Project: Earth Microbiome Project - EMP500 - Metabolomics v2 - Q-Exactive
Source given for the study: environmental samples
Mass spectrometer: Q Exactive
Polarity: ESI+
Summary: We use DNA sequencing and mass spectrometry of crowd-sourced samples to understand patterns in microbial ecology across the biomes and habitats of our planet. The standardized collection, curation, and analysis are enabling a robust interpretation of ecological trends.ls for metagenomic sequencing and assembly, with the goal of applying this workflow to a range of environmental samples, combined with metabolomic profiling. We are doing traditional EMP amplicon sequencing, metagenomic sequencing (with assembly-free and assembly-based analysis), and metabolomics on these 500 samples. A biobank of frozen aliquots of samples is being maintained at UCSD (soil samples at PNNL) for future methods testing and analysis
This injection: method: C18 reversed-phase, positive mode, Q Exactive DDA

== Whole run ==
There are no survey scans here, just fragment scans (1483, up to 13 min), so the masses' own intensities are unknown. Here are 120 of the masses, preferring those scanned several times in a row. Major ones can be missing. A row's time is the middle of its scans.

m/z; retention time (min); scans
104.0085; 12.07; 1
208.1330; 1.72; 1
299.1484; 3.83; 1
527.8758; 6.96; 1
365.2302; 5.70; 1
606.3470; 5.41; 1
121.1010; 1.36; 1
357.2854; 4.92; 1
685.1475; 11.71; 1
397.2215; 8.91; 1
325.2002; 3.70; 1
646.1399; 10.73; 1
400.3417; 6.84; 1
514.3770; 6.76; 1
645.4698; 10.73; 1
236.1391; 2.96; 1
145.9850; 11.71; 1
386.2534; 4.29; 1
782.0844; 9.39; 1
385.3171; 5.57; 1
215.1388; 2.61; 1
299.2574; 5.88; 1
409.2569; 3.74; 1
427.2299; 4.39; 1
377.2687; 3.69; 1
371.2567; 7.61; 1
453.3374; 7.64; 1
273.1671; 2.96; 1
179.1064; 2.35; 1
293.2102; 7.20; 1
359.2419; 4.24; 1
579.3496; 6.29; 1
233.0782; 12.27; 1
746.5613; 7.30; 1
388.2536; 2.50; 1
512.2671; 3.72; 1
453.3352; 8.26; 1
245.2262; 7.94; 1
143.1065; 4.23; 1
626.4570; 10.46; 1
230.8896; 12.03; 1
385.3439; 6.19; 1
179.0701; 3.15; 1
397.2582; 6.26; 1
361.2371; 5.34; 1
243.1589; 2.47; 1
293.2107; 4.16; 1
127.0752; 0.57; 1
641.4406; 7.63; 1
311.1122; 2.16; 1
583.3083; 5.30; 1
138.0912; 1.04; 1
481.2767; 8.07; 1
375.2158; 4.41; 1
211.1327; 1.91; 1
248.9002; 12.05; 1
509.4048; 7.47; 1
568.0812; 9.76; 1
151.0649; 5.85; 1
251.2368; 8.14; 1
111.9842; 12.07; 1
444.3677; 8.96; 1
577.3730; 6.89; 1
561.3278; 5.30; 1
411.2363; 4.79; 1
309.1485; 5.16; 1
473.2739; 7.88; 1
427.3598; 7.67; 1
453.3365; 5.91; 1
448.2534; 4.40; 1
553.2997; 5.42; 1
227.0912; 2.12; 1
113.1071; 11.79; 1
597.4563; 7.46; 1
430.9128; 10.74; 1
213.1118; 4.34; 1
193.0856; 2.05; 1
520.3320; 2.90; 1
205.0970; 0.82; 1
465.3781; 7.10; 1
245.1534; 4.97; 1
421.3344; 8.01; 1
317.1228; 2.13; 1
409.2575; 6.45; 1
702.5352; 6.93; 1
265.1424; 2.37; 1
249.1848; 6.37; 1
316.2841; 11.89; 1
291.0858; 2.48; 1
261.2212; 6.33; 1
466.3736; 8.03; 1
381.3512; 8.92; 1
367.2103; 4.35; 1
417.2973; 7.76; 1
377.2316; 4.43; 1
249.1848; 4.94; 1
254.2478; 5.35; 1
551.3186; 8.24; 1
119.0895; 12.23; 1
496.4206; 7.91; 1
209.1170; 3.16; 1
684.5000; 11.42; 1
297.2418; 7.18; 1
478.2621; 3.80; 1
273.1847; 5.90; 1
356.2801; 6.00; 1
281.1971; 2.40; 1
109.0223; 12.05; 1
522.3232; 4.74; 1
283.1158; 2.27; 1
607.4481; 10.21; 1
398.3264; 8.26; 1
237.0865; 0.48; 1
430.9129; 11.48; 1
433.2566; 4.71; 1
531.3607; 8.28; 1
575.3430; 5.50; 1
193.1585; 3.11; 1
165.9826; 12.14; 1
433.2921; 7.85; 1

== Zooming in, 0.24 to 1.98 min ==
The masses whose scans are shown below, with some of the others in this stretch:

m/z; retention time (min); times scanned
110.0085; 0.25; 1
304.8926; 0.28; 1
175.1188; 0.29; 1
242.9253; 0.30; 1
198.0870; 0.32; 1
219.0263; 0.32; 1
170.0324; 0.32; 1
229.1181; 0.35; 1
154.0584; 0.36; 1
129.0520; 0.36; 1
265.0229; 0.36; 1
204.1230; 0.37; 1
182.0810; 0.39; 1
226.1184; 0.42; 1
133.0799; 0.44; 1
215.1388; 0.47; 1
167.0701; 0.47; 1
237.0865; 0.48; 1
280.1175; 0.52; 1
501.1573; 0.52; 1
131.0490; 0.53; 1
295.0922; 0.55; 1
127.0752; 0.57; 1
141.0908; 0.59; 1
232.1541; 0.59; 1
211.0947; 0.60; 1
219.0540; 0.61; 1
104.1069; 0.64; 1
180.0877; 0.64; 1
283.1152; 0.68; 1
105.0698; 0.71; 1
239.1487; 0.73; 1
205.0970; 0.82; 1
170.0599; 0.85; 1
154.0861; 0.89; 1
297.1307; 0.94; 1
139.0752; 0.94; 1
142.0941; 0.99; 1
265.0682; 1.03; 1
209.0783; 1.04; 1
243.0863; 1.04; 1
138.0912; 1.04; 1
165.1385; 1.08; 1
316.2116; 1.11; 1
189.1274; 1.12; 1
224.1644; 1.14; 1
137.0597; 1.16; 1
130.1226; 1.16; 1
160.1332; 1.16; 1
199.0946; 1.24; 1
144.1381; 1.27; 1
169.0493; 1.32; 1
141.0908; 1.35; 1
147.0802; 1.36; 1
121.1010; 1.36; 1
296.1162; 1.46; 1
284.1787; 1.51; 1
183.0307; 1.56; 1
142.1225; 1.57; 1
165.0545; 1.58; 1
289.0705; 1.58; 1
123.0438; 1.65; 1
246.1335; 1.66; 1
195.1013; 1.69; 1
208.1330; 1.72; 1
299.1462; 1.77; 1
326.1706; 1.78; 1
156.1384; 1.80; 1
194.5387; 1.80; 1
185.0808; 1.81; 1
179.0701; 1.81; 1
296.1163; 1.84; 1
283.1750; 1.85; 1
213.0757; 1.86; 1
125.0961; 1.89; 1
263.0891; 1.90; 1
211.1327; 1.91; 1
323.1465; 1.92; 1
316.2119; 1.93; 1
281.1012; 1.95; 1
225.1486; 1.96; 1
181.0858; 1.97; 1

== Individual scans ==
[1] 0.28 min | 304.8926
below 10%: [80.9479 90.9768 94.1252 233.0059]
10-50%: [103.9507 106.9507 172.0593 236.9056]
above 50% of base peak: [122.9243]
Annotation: Likely inorganic or metal-containing ion. Confidence 0.80.

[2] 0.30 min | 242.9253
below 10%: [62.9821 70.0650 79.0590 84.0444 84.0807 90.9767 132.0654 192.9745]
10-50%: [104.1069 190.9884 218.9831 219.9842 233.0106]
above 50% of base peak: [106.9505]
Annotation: Likely inorganic or metal-containing ion. Confidence 0.80.

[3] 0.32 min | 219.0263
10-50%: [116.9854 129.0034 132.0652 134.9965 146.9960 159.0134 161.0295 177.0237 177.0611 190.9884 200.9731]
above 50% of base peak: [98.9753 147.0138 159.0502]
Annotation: Best ion formula, uncertain: C9H8NaO5+. This ion alone may not settle the call. Some main peaks are unassigned, so the spectrum may be mixed.

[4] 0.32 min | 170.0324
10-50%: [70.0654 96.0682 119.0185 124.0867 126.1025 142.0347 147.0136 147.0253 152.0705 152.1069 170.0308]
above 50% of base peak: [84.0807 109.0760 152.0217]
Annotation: Best ion formula, uncertain: C4H9KN3O2+. This ion alone may not settle the call.

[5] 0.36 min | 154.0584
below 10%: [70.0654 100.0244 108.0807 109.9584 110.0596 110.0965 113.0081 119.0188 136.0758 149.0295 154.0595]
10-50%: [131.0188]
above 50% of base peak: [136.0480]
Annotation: C4H9N3NaO2+; most likely C4H9N3O2 as [M+Na]+. No structure assigned. Confidence 0.89. Likely class: Carboxylic acids and derivatives.
Structure candidates for C4H9N3O2 [M+Na]+, most likely first: Creatine, CN(CC(=O)O)C(=N)N: 37%; 2-carbamimidamidopropanoic acid, CC(NC(=N)N)C(=O)O: 7%; other: 56%
Peak formulas, by exact mass: 136.0480 C4H7N3NaO+ (loss of H2O); 154.0595 C4H9N3NaO2+ (precursor)

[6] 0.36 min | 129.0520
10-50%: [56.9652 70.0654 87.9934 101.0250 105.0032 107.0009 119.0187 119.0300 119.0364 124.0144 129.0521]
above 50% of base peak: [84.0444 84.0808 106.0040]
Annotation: Low-mass fragments fit 84.0444 C4H6NO+.

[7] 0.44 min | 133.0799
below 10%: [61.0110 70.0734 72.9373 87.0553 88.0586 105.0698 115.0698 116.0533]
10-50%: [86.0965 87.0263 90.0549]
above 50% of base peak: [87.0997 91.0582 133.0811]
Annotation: Ion formula C4H10N3O2+; adduct and structure open. The selected precursor is its M+1 isotope peak.

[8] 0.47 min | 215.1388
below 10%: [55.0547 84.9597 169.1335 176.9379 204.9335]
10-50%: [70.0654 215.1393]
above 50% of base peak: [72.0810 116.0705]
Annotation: Likely Valylproline, CC(C)C(N)C(=O)N1CCCC1C(=O)O or a close isomer (C10H18N2O3, [M+H]+). Confidence 0.76. Likely class: Carboxylic acids and derivatives.
Peak formulas, by exact mass: 70.0654 C4H8N+; 72.0810 C4H10N+; 116.0705 C5H10NO2+ (loss of C5H9NO); 169.1335 C9H17N2O+ (loss of CH2O2); 215.1393 C10H19N2O3+ (precursor)

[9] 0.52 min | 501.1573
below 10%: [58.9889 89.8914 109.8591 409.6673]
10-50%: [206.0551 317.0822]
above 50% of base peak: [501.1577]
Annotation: Best ion formula, uncertain: C20H30NaO13+.

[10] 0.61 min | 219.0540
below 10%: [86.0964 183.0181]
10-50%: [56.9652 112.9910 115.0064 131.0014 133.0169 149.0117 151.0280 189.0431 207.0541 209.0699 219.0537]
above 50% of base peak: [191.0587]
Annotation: Likely calcium adduct ion: CaC7H15O5+. Confidence 0.96.

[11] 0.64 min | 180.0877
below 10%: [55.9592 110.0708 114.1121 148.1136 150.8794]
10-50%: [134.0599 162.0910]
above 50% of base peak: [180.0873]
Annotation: Ion formula C7H10N5O+; adduct and structure open. A better scan would help confirm this.

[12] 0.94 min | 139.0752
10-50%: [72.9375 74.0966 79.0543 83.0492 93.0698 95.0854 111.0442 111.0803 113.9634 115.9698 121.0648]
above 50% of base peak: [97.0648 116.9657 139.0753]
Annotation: Ion formula C8H11O2+; adduct and structure open. Confidence 0.96.
Peak formulas, by exact mass: 79.0543 C6H7+ (loss of C2H4O2); 83.0492 C5H7O+ (loss of C3H4O); 93.0698 C7H9+ (loss of CH2O2); 95.0854 C7H11+ (loss of CO2); 97.0648 C6H9O+ (loss of C2H2O); 111.0442 C6H7O2+ (loss of C2H4); 111.0803 C7H11O+ (loss of CO); 121.0648 C8H9O+ (loss of H2O); 139.0753 C8H11O2+ (precursor)

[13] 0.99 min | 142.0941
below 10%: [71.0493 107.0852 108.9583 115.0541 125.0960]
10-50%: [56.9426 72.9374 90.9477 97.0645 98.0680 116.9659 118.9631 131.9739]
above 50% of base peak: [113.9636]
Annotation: Best ion formula, uncertain: C8H13O2+. The selected precursor is its M+1 isotope peak.

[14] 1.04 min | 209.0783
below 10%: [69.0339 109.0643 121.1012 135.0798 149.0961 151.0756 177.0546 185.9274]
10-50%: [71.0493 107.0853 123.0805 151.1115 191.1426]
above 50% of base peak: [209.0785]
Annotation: Best ion formula, uncertain: C9H14NaO4+. A better scan would help confirm this. Confidence 0.76.
Peak formulas, by exact mass: 69.0339 C4H5O+; 71.0493 C4H7O+; 107.0853 C8H11+; 109.0643 C7H9O+; 123.0805 C8H11O+ (loss of CH3NaO3); 135.0798 C9H11O+; 151.0756 C9H11O2+; 209.0785 C9H14NaO4+ (precursor)

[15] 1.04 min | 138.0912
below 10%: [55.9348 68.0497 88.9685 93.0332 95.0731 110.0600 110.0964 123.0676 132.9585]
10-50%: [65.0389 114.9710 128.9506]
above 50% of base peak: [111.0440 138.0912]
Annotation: Best ion formula, uncertain: C8H12NO+.

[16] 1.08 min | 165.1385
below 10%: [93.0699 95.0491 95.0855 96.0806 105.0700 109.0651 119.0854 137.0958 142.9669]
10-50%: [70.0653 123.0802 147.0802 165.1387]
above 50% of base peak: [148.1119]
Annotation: C10H17N2+; most likely C10H16N2 as [M+H]+. No structure assigned. Confidence 0.72.
Peak formulas, by exact mass: 70.0653 C4H8N+ (loss of C6H9N); 95.0855 C7H11+ (loss of C3H6N2); 96.0806 C6H10N+ (loss of C4H7N); 105.0700 C8H9+ (loss of C2H8N2); 119.0854 C9H11+ (loss of CH6N2); 148.1119 C10H14N+ (loss of NH3); 165.1387 C10H17N2+ (precursor)

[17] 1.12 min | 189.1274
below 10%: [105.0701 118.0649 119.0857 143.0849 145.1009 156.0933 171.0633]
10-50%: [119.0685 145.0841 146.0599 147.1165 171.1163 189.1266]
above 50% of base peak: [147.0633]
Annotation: Ion formula C13H17O+; adduct and structure open. A better scan would help confirm this. Some main peaks are unassigned, so the spectrum may be mixed.

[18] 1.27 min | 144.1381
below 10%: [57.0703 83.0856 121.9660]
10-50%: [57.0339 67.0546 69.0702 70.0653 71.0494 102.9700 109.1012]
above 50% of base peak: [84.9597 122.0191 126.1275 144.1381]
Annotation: C8H18NO+; most likely C8H17NO as [M+H]+. No structure assigned.

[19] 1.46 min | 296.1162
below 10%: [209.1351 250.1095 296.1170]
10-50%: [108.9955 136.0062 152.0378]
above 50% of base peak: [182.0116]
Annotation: C11H22NO6S+; most likely C11H21NO6S as [M+H]+. No structure assigned. Confidence 0.89. Likely class: Carboxylic acids and derivatives.
Structure candidates for C11H21NO6S [M+H]+, most likely first: CCCCCC(=O)CC(NCCS(=O)(=O)O)C(=O)O (in silico): 19%; other: 81%
Peak formulas, by exact mass: 108.9955 C2H5O3S+; 136.0062 C3H6NO3S+; 152.0378 C4H10NO3S+; 182.0116 C4H8NO5S+; 296.1170 C11H22NO6S+ (precursor)

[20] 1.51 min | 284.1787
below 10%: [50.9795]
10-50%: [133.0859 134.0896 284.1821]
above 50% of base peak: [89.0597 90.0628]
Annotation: [M+H]+ of C12H26O7; best candidate, uncertain: Hexaethylene glycol, OCCOCCOCCOCCOCCOCCO. Confidence 0.58. Likely class: Organooxygen compounds. The selected precursor is its M+1 isotope peak.

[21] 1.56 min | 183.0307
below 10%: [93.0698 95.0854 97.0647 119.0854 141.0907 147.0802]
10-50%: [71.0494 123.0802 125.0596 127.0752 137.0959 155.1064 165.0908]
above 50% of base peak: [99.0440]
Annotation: Low-mass fragments fit 71.0494 C4H7O+.

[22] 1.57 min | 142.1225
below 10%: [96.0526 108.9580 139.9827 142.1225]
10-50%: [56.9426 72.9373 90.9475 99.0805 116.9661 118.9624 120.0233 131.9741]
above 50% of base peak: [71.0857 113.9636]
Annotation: Best ion formula, uncertain: C8H16NO+. May be an in-source fragment. Some main peaks are unassigned, so the spectrum may be mixed.

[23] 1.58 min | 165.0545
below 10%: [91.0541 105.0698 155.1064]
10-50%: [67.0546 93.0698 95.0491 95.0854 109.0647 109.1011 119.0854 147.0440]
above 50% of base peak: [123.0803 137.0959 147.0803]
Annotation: Best ion formula, uncertain: C9H9O3+. Some main peaks are unassigned, so the spectrum may be mixed.

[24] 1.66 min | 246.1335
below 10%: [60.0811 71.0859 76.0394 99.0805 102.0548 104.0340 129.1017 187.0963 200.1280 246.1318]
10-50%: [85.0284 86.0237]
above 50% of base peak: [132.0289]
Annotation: C11H20NO5+; most likely C11H19NO5 as [M+H]+. No structure assigned. Confidence 0.86. Likely class: Carboxylic acids and derivatives.
Structure candidates for C11H19NO5 [M+H]+, most likely first: CCCCCC(=O)CC(NCC(=O)O)C(=O)O (in silico): 12%; other: 88%
Peak formulas, by exact mass: 71.0859 C5H11+; 85.0284 C4H5O2+; 86.0237 C3H4NO2+; 99.0805 C6H11O+; 102.0548 C4H8NO2+; 104.0340 C3H6NO3+; 132.0289 C4H6NO4+; 187.0963 C9H15O4+ (loss of C2H5NO); 200.1280 C10H18NO3+ (loss of CH2O2); 246.1318 C11H20NO5+ (precursor)

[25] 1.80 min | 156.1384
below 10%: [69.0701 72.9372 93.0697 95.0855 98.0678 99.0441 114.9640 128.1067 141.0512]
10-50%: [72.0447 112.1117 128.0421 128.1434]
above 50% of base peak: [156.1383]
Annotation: Best ion formula, uncertain: C9H18NO+. Confidence 0.75.
Peak formulas, by exact mass: 69.0701 C5H9+ (loss of C4H9NO); 72.0447 C3H6NO+ (loss of C6H12); 93.0697 C7H9+; 95.0855 C7H11+ (loss of C2H7NO); 112.1117 C7H14N+ (loss of C2H4O); 128.1067 C7H14NO+ (loss of C2H4); 128.1434 C8H18N+ (loss of CO); 156.1383 C9H18NO+ (precursor)

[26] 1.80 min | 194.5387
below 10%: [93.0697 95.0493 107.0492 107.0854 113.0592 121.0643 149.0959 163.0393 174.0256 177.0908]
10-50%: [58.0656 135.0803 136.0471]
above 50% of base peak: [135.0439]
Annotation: No annotation.

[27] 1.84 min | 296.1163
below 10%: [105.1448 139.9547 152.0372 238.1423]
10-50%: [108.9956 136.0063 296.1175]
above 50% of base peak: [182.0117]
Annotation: C11H22NO6S+; most likely C11H21NO6S as [M+H]+. No structure assigned. Confidence 0.88. Likely class: Carboxylic acids and derivatives.
Structure candidates for C11H21NO6S [M+H]+, most likely first: CCCCCC(=O)CC(NCCS(=O)(=O)O)C(=O)O (in silico): 19%; other: 81%
Peak formulas, by exact mass: 108.9956 C2H5O3S+; 136.0063 C3H6NO3S+; 152.0372 C4H10NO3S+; 182.0117 C4H8NO5S+; 296.1175 C11H22NO6S+ (precursor)

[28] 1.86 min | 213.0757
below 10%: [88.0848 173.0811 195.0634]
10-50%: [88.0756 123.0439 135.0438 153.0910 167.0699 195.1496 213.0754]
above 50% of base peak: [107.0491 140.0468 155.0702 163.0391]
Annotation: Likely Danielone, COc1cc(C(=O)CO)cc(OC)c1O (C10H12O5, [M+H]+). Confidence 0.75. Likely class: Organooxygen compounds.
Structure candidates for C10H12O5 [M+H]+, most likely first: Danielone, COc1cc(C(=O)CO)cc(OC)c1O: 75%; other: 25%
Peak formulas, by exact mass: 107.0491 C7H7O+; 123.0439 C7H7O2+ (loss of C3H6O3); 135.0438 C8H7O2+ methylenedioxybenzyl or methoxybenzoyl; 140.0468 C7H8O3+•; 155.0702 C8H11O3+ (loss of C2H2O2); 163.0391 C9H7O3+; 167.0699 C9H11O3+ (loss of CH2O2); 213.0754 C10H13O5+ (precursor)

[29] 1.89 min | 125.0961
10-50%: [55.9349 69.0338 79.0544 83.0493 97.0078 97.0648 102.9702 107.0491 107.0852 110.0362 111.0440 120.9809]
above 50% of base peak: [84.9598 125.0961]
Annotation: Ion formula C8H13O+; adduct and structure open.

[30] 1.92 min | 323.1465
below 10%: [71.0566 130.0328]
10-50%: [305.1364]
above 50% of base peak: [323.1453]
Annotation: Best ion formula, uncertain: C15H24NaO6+. Confidence 0.83.
Peak formulas, by exact mass: 305.1364 C15H22NaO5+ (loss of H2O); 323.1453 C15H24NaO6+ (precursor)

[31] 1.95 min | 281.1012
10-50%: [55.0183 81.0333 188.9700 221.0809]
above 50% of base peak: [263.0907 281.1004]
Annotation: Best ion formula, uncertain: C14H17O6+. Confidence 0.57.
Structure candidates for C14H16O6 [M+H]+, most likely first: CC(=O)C1C2OC3(C)C1CC(=O)CC31OC(=O)C2(C)O1: 11%; other: 89%
Peak formulas, by exact mass: 55.0183 C3H3O+; 81.0333 C5H5O+; 221.0809 C12H13O4+ (loss of C2H4O2); 263.0907 C14H15O5+ (loss of H2O); 281.1004 C14H17O6+ (precursor)

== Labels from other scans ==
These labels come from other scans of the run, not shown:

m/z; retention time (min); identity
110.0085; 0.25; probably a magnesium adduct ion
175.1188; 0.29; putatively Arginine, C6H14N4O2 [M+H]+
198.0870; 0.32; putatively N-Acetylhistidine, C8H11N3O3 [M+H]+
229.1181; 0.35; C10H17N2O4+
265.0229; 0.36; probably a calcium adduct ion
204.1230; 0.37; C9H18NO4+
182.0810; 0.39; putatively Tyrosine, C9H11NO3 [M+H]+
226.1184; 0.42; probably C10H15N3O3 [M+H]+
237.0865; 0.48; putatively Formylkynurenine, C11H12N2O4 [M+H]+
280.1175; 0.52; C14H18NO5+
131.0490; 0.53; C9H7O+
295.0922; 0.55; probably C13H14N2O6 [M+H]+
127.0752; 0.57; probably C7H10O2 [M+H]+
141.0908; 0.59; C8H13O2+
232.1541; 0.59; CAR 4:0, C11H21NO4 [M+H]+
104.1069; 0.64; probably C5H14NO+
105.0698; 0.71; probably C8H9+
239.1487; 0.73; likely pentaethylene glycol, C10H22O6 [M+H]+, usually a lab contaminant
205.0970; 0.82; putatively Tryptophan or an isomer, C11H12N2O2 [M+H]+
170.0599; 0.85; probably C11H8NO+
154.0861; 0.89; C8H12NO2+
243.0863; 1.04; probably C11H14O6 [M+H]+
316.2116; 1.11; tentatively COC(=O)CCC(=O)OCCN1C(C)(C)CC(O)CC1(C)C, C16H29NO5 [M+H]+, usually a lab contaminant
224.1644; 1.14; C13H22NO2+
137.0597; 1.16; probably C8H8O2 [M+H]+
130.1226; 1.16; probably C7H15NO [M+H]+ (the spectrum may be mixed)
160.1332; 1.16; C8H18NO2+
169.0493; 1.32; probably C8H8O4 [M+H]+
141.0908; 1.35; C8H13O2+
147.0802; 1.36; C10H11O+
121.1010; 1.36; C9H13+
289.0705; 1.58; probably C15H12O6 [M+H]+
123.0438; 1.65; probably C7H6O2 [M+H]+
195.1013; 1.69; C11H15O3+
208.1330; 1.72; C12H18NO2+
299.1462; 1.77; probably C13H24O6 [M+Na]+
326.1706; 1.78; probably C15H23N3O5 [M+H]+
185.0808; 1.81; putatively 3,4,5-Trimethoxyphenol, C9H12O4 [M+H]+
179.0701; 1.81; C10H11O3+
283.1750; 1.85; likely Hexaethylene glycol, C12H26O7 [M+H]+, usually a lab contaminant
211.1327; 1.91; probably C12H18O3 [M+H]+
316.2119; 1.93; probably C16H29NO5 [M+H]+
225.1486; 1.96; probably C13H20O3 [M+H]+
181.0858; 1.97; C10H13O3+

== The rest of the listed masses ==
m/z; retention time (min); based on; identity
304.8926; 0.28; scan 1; probably an inorganic or metal-containing ion
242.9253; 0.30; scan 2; probably an inorganic or metal-containing ion
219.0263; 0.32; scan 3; tentatively C9H8NaO5+ (the spectrum may be mixed)
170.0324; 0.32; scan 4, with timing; probably [M+K]+ of the molecule that gives 154.0584 (C4H9N3O2)
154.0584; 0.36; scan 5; probably C4H9N3O2 [M+Na]+
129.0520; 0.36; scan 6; unlabelled
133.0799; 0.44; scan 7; perhaps an isotope peak of C4H10N3O2+
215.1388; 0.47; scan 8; likely Valylproline or an isomer, C10H18N2O3 [M+H]+
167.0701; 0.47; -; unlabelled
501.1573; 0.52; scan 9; tentatively C20H30NaO13+
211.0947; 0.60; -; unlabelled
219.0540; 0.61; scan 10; probably a calcium adduct ion
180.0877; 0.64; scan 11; probably C7H10N5O+
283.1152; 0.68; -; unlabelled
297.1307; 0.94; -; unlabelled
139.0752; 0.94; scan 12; C8H11O2+
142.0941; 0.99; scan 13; perhaps an isotope peak of C8H13O2+
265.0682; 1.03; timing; probably [M+Na]+ of the molecule that gives 243.0863 (C11H14O6)
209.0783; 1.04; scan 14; tentatively C9H14NaO4+
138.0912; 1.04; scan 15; tentatively C8H12NO+
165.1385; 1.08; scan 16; probably C10H16N2 [M+H]+
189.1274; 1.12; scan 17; probably C13H17O+ (the spectrum may be mixed)
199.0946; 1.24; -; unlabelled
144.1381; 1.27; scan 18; probably C8H17NO [M+H]+
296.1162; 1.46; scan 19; probably C11H21NO6S [M+H]+
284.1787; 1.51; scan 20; perhaps an isotope peak of C12H27O7+
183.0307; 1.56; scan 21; unlabelled
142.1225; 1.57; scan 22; tentatively C8H16NO+ (the spectrum may be mixed)
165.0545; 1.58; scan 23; tentatively C9H9O3+ (the spectrum may be mixed)
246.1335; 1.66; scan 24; probably C11H19NO5 [M+H]+
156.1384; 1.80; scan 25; tentatively C9H18NO+
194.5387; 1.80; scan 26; unlabelled
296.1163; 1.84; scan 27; probably C11H21NO6S [M+H]+
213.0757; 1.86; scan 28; likely Danielone, C10H12O5 [M+H]+
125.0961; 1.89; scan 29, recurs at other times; probably C8H13O+ (perhaps background, or a peak's tail)
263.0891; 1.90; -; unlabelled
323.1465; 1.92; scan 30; tentatively C15H24NaO6+
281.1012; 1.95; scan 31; tentatively C14H17O6+

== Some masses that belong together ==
- At 0.36 min, 2 masses probably come from one molecule, C4H9N3O2: 154.0584 [M+Na]+ and 170.0324 [M+K]+.
- At 1.04 min, 2 masses probably come from one molecule, C11H14O6: 243.0863 [M+H]+ and 265.0682 [M+Na]+.